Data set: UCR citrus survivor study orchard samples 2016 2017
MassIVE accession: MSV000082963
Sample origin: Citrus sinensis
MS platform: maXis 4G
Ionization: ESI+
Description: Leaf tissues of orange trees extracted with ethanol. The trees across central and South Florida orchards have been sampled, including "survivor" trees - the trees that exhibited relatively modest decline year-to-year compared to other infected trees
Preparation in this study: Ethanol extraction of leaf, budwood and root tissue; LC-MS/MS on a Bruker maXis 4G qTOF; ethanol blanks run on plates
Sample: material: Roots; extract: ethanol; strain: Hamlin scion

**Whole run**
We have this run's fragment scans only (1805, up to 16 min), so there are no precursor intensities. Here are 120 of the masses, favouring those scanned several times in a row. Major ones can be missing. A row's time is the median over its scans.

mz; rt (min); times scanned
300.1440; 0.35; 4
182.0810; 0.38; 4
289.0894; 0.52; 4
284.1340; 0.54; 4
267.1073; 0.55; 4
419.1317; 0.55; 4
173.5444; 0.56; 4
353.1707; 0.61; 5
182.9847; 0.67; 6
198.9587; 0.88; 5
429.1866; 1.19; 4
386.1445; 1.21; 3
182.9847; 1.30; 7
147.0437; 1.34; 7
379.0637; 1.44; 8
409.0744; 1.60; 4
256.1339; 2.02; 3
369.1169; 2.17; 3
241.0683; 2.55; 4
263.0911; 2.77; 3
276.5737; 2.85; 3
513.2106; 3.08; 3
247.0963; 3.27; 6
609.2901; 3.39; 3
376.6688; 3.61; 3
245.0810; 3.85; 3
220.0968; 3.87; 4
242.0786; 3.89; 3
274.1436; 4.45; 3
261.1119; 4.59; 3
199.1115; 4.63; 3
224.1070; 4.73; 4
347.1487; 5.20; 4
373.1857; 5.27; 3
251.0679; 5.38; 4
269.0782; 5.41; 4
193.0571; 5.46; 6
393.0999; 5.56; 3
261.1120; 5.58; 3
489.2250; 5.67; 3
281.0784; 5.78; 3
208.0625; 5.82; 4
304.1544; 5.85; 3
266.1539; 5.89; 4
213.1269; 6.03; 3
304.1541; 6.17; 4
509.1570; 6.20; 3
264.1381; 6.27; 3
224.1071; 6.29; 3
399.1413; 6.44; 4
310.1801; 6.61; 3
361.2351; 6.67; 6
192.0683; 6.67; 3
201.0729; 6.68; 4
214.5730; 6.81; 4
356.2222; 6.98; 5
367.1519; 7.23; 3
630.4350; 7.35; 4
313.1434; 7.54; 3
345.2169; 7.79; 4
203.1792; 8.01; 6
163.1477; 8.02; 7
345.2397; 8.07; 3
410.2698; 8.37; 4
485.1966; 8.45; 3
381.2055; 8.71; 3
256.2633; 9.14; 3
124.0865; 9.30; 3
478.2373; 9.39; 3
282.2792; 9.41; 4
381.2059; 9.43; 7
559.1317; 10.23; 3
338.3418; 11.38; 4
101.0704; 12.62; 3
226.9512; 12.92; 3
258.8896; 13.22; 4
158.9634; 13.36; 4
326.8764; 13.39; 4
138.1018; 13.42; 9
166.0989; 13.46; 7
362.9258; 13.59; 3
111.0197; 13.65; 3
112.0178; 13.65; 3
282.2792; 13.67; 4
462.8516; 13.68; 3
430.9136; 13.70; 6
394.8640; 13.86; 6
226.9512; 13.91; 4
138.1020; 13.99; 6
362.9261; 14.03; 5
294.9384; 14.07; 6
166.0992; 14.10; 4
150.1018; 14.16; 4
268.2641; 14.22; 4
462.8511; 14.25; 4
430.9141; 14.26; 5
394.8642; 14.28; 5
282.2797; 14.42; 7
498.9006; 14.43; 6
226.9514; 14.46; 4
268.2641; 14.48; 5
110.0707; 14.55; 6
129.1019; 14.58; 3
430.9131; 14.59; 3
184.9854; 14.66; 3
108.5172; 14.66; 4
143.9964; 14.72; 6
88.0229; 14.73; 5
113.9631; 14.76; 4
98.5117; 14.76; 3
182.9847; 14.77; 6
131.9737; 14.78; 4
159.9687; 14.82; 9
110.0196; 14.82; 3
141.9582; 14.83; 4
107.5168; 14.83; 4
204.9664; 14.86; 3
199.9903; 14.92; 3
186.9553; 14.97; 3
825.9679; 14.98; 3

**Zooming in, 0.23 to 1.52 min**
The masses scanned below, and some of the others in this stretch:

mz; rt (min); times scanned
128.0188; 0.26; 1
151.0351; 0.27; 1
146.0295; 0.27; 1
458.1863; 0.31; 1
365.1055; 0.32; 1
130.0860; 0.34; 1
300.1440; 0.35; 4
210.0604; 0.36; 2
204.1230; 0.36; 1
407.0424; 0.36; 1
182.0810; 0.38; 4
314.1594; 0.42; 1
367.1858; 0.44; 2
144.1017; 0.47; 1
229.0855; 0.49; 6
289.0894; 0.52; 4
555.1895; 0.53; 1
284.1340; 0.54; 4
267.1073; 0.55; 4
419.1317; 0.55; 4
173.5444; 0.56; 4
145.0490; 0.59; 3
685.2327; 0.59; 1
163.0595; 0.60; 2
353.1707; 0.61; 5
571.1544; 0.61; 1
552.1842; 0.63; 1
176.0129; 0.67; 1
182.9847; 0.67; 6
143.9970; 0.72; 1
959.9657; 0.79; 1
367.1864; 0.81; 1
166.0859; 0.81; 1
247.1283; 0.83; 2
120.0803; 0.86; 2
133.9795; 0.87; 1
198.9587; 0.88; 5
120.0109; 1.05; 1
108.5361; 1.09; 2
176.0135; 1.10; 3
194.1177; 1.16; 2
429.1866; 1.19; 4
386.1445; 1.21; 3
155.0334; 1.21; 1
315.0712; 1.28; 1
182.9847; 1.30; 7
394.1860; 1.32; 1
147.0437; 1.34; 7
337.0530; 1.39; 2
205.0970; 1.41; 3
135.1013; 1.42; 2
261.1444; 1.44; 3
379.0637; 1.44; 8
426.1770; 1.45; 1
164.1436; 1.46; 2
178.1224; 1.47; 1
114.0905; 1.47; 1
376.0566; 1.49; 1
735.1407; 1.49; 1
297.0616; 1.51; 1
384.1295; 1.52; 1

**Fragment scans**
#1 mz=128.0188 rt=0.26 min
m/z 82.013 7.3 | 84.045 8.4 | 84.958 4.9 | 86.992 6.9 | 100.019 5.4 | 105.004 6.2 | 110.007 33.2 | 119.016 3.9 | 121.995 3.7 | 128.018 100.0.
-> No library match. Formula: undetermined. Neutral losses: H2O to 110.007, CH2O2 to 82.013.

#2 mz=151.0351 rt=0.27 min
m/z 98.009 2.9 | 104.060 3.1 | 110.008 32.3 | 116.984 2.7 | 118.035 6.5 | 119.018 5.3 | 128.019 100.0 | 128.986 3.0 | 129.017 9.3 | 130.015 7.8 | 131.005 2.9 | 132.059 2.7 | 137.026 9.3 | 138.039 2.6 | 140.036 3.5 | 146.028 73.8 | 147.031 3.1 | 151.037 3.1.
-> Reads as magnesium adduct ion (MgC5H7N2O2+). Estimated probability 0.56.

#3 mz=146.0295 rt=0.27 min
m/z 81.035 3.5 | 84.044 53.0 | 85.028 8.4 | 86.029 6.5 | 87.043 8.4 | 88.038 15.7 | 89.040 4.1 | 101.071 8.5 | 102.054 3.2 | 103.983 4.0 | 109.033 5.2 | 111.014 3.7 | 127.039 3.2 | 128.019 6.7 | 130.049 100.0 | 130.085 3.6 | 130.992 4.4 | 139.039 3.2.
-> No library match. Formula: undetermined. Fragments with one fitting formula: 88.038 C3H6NO2+.

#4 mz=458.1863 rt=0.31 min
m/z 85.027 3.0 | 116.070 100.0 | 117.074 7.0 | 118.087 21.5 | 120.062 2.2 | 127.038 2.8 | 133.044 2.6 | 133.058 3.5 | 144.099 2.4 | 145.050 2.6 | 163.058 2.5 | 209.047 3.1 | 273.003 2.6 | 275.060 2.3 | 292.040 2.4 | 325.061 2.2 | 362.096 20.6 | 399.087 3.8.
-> C17H32NO13+; most likely C17H31NO13 as [M+H]+. No structure assigned. Estimated probability 0.70.
Peak assignments:
- 116.070 = C5H10NO2+
- 118.087 = C5H12NO2+

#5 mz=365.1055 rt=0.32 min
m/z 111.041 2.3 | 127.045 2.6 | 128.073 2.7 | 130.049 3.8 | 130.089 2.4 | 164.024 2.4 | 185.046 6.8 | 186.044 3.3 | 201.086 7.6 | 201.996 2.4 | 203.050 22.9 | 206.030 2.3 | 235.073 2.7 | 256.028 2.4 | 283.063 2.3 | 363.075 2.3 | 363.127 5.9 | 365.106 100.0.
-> The ion is C12H22NaO11+. This scan alone may not settle the call.

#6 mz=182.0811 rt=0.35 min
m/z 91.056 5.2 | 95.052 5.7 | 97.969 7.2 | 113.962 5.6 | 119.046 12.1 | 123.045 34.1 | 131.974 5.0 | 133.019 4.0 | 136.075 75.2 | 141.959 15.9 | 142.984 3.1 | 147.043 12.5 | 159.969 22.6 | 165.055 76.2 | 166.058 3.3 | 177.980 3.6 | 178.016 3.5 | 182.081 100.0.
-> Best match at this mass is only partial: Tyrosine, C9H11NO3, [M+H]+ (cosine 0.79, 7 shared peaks). Ranked ion formulas (unconfirmed): C9H12NO3+ 0.88. If right, neutral C9H11NO3, [M+H]+. Assuming C9H12NO3+: assigned ions: 165.055 C9H9O3+, 147.043 C9H7O2+, 136.075 C8H10NO+, 123.045 C7H7O2+. Neutral losses: NH3 to 165.055, H2O + NH3 to 147.043, CH2O2 to 136.075.

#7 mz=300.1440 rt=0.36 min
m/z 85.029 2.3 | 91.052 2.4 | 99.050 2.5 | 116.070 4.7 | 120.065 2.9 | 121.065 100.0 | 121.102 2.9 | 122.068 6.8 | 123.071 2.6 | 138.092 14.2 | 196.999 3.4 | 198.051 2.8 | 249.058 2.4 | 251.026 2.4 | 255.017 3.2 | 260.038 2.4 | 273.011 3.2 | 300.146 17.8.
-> C14H22NO6+; most likely C14H21NO6 as [M+H]+. No structure assigned. Estimated probability 0.94.
Peak assignments:
- 116.070 = C5H10NO2+
- 121.065 = C8H9O+
- 138.092 = C8H12NO+
- 300.146 = precursor
Possible structures for C14H21NO6 [M+H]+ (probability):
- NCCc1ccc(OC2OC(CO)C(O)C(O)C2O)cc1 (in silico), p=15%
- not listed, p=85%

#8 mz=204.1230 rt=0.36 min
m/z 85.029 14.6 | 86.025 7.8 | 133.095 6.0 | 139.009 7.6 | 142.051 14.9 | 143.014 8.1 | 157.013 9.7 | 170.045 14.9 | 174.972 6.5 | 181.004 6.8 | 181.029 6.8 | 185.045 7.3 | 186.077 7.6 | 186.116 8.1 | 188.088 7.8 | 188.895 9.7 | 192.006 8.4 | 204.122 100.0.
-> Ion formula probably C9H18NO4+.

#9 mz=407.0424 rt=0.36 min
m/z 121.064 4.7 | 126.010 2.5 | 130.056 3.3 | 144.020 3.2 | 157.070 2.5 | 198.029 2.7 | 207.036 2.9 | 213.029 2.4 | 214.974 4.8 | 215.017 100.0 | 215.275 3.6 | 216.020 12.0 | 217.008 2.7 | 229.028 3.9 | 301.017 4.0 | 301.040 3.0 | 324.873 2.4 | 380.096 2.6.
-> The ion is C12H16NaO14+. Another ion of the same compound would help confirm this. Estimated probability 0.93.
Peak assignments:
- 121.064 = C8H9O+

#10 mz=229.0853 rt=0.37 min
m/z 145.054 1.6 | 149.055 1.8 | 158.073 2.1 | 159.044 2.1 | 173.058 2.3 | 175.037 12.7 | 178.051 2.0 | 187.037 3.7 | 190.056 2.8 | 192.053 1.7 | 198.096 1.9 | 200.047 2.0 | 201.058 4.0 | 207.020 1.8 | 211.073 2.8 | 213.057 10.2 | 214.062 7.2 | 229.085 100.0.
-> The ion is C14H13O3+.

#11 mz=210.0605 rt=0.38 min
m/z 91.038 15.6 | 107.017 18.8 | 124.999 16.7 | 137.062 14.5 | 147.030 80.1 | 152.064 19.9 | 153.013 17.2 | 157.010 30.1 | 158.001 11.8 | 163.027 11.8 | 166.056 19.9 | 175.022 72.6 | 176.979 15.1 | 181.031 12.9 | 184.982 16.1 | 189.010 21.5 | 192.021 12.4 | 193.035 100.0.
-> The ion is C6H12NO7+.

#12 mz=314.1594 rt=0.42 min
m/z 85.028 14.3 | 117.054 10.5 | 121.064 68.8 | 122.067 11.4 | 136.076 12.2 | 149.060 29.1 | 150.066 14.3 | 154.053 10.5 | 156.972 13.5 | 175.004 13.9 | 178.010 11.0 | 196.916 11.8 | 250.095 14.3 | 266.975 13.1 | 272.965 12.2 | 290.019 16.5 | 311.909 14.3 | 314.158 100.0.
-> The ion is C15H24NO6+. This scan alone may not settle the call.

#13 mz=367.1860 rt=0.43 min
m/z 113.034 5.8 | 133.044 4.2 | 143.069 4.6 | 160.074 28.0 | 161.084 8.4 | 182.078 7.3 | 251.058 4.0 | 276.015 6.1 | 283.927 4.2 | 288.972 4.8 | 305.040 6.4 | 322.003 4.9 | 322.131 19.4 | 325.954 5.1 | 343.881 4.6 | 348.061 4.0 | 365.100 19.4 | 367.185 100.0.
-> The ion is C18H27N2O6+. This scan alone may not settle the call.

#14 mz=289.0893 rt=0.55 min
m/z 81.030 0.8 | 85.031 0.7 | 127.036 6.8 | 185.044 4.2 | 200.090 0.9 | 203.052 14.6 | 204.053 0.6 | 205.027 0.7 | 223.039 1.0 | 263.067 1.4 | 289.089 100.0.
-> C10H18NaO8+; most likely C10H18O8 as [M+Na]+. No structure assigned. Estimated probability 0.99. Class: Organooxygen compounds.
Peak assignments:
- 81.030 = C3H6NaO+
- 127.036 = C4H8NaO3+
- 185.044 = C8H9O5+
- 203.052 = C6H12NaO6+
- 289.089 = precursor
Possible structures for C10H18O8 [M+Na]+ (probability):
- CC(C)(OC1OC(CO)C(O)C(O)C1O)C(=O)O, p=46%
- CC(C)(O)C(=O)OC1OC(CO)C(O)C(O)C1O (in silico), p=4%
- not listed, p=50%

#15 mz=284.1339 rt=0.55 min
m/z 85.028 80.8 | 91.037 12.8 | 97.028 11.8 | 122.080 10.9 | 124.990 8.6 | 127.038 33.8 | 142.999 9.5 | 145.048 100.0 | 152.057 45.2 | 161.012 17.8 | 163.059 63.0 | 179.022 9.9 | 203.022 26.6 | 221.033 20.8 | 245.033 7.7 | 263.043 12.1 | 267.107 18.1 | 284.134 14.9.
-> Elutes with scan 14, and together they fit one molecule, C10H18O8, as [M+Na]+ there and [M+NH4]+ here. The ion is then C10H22NO8+.
Peak assignments:
- 85.028 = C4H5O2+
- 97.028 = C5H5O2+
- 127.038 = C6H7O3+
- 145.048 = C6H9O4+
- 163.059 = C6H11O5+
- 267.107 = C10H19O8+
- 284.134 = precursor

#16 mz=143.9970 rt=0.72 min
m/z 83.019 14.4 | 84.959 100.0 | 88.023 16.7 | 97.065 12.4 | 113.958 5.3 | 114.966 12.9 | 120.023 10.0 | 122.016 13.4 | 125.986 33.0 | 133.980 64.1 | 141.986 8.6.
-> Reads as inorganic or metal-containing ion. Estimated probability 0.80.

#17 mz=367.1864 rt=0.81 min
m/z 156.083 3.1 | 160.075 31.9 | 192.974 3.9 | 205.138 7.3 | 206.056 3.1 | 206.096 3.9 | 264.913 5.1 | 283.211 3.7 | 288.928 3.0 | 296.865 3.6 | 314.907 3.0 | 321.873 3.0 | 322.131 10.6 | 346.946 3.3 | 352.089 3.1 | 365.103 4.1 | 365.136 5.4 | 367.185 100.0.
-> The ion is C18H27N2O6+. This scan alone may not settle the call.

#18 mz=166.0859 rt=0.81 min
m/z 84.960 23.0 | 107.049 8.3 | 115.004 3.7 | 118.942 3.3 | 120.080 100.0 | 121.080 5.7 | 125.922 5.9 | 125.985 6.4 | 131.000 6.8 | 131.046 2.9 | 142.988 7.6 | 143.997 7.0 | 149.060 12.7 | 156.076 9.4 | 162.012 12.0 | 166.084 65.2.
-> The ion is C9H12NO2+. Estimated probability 1.00.
Peak assignments:
- 107.049 = C7H7O+
- 120.080 = C8H10N+
- 149.060 = C9H9O2+
- 166.084 = precursor
Possible structures (probability):
- Cinnamic acid, O=C(O)C=Cc1ccccc1 as [M+NH4]+, p=22%
- Phenylalanine, NC(Cc1ccccc1)C(=O)O as [M+H]+, p=7%
- not listed, p=71%

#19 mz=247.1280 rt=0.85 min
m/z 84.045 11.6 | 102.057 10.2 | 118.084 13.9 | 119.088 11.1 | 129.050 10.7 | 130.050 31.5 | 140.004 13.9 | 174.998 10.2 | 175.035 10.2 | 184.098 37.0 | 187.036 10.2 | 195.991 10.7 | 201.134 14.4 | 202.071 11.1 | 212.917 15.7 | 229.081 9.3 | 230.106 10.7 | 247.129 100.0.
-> Ion formula probably C10H19N2O5+.

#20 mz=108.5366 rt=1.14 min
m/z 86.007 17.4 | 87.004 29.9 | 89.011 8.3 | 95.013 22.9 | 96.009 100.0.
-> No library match. Formula: undetermined.

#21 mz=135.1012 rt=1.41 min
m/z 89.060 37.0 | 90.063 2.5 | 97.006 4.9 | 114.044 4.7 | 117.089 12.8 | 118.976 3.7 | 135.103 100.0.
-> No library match. Formula: undetermined. Neutral losses: C2H6O to 89.060. Fragments with one fitting formula: 89.060 C4H9O2+. Commonly read as 89.060 (polyethylene glycol unit), though other structures fit.

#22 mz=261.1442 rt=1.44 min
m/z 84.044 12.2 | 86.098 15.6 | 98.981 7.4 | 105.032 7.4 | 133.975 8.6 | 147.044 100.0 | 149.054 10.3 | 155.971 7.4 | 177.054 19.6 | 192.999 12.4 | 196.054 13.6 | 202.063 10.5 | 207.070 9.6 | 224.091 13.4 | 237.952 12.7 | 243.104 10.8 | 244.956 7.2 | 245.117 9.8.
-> [M+H]+ of C11H20N2O5; a weak lead is gamma-Glutamylleucine, CC(C)CC(NC(=O)CCC(N)C(=O)O)C(=O)O or something close to it. Estimated probability 0.54. Class: Carboxylic acids and derivatives. This scan alone may not settle the call.
Peak assignments:
- 84.044 = C4H6NO+
- 105.032 = C7H5O+
- 147.044 = C9H7O2+
- 149.054 = C4H9N2O4+
Possible structures for C11H20N2O5 [M+H]+ (probability):
- gamma-Glutamylleucine, CC(C)CC(NC(=O)CCC(N)C(=O)O)C(=O)O, p=38%
- gamma-Glu-Ile, CCC(C)C(NC(=O)CCC(N)C(=O)O)C(=O)O, p=16%
- 2-[[(4S)-4-amino-4-carboxybutanoyl]amino]hexanoic acid, CCCCC(NC(=O)CCC(N)C(=O)O)C(=O)O, p=6%
- Glu-Leu, CC(C)CC(NC(=O)C(N)CCC(=O)O)C(=O)O, p=4%
- not listed, p=36%

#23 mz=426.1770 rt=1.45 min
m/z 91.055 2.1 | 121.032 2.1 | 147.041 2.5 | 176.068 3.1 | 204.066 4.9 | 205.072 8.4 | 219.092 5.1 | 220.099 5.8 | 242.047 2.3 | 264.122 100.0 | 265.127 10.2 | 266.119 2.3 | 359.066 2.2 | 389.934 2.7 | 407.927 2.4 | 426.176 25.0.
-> C20H28NO9+; most likely C20H27NO9 as [M+H]+. No structure assigned. Estimated probability 0.84.
Peak assignments:
- 204.066 = C11H10NO3+
- 264.122 = C14H18NO4+
- 426.176 = precursor

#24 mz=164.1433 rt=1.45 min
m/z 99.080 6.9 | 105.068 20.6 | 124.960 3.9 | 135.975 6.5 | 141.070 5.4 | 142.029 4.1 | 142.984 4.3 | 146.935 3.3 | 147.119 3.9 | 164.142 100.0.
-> The ion is C11H18N+.

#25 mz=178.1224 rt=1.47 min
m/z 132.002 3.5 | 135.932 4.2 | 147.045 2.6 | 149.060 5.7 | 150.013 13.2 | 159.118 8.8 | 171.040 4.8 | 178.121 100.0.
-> The ion is C11H16NO+. This scan alone may not settle the call.

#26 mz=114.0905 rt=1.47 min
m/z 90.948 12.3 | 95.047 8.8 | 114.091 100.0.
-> Ion formula probably C6H12NO+. This scan alone may not settle the call.

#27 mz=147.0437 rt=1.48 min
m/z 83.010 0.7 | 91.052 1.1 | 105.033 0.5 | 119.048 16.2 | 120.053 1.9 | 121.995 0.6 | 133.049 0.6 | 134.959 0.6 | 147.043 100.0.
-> The ion is C9H7O2+. This scan alone may not settle the call. Estimated probability 0.98.
Peak assignments:
- 119.048 = C8H7O+
- 147.043 = precursor

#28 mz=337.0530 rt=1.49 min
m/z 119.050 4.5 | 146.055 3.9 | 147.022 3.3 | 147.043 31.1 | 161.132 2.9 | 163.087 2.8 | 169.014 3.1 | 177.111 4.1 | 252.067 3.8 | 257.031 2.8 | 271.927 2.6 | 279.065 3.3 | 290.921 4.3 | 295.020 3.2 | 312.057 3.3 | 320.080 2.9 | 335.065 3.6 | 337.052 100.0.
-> C13H14NaO9+; most likely C13H14O9 as [M+Na]+. No structure assigned. Another ion of the same compound would help confirm this. Estimated probability 0.85.
Peak assignments:
- 119.050 = C8H7O+
- 147.043 = C9H7O2+
- 337.052 = precursor

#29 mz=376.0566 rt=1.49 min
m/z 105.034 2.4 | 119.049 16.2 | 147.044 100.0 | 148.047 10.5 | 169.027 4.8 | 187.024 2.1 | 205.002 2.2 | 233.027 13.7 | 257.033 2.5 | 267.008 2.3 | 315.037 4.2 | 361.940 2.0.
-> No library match. Formula: undetermined.

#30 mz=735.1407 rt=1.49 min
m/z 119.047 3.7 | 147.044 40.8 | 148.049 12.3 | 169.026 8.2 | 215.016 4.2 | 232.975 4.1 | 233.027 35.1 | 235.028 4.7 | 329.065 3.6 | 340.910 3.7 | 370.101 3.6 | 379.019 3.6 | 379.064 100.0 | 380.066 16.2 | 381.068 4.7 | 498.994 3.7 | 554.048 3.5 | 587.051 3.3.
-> The ion is C30H32NaO20+. Estimated probability 0.98.
Peak assignments:
- 147.044 = C9H7O2+
- 169.026 = C9H6NaO2+

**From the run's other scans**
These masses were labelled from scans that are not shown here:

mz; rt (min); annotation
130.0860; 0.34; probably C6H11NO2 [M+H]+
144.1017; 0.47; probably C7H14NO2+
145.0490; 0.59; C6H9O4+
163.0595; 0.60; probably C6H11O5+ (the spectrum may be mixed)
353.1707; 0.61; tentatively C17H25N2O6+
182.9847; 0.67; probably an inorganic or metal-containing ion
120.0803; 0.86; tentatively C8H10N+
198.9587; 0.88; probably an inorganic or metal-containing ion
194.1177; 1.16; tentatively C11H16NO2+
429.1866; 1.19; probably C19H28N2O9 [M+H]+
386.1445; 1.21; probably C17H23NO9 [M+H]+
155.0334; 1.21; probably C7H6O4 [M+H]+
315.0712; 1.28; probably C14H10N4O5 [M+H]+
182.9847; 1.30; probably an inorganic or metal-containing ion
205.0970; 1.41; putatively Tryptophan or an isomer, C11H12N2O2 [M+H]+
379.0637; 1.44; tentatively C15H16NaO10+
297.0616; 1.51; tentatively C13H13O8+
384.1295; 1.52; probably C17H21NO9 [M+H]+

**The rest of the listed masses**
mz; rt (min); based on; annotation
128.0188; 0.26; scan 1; unassigned
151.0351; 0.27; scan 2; probably a magnesium adduct ion
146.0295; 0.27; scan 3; unassigned
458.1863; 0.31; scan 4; probably C17H31NO13 [M+H]+
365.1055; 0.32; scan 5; probably C12H22NaO11+
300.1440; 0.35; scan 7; probably C14H21NO6 [M+H]+
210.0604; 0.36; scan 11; probably C6H12NO7+
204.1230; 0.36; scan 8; tentatively C9H18NO4+
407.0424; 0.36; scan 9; probably C12H16NaO14+
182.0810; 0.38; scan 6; unassigned
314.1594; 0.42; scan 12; probably C15H24NO6+
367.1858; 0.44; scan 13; probably C18H27N2O6+
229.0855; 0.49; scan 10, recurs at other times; probably C14H13O3+ (perhaps background, or a peak's tail)
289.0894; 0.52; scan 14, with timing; probably [M+Na]+ of the molecule that gives 284.1340 (C10H18O8)
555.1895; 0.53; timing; probably [2M+Na]+ of the molecule that gives 284.1340 (C10H18O8)
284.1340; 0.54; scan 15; probably C10H18O8 [M+NH4]+
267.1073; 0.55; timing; probably [M+H]+ of the molecule that gives 284.1340 (C10H18O8)
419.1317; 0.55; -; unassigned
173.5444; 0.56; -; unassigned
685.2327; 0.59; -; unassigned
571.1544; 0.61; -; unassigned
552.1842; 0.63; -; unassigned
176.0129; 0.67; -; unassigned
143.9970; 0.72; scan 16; probably an inorganic or metal-containing ion
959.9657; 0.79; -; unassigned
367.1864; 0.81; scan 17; probably C18H27N2O6+
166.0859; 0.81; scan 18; C9H12NO2+
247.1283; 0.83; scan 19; tentatively C10H19N2O5+
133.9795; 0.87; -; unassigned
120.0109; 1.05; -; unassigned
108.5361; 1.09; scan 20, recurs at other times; unassigned (perhaps background, or a peak's tail)
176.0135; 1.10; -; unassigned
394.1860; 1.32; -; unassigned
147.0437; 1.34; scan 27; probably C9H7O2+
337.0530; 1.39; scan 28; probably C13H14O9 [M+Na]+
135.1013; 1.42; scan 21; unassigned
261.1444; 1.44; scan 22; tentatively gamma-Glutamylleucine or an isomer, C11H20N2O5 [M+H]+
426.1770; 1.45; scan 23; probably C20H27NO9 [M+H]+
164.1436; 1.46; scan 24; probably C11H18N+
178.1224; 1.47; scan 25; probably C11H16NO+
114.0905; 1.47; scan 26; tentatively C6H12NO+
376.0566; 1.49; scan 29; unassigned
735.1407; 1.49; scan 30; C30H32NaO20+

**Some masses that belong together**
- At 0.54 min, 4 masses probably come from one molecule, C10H18O8: 284.1340 [M+NH4]+, 267.1073 [M+H]+, 289.0894 [M+Na]+ and 555.1895 [2M+Na]+.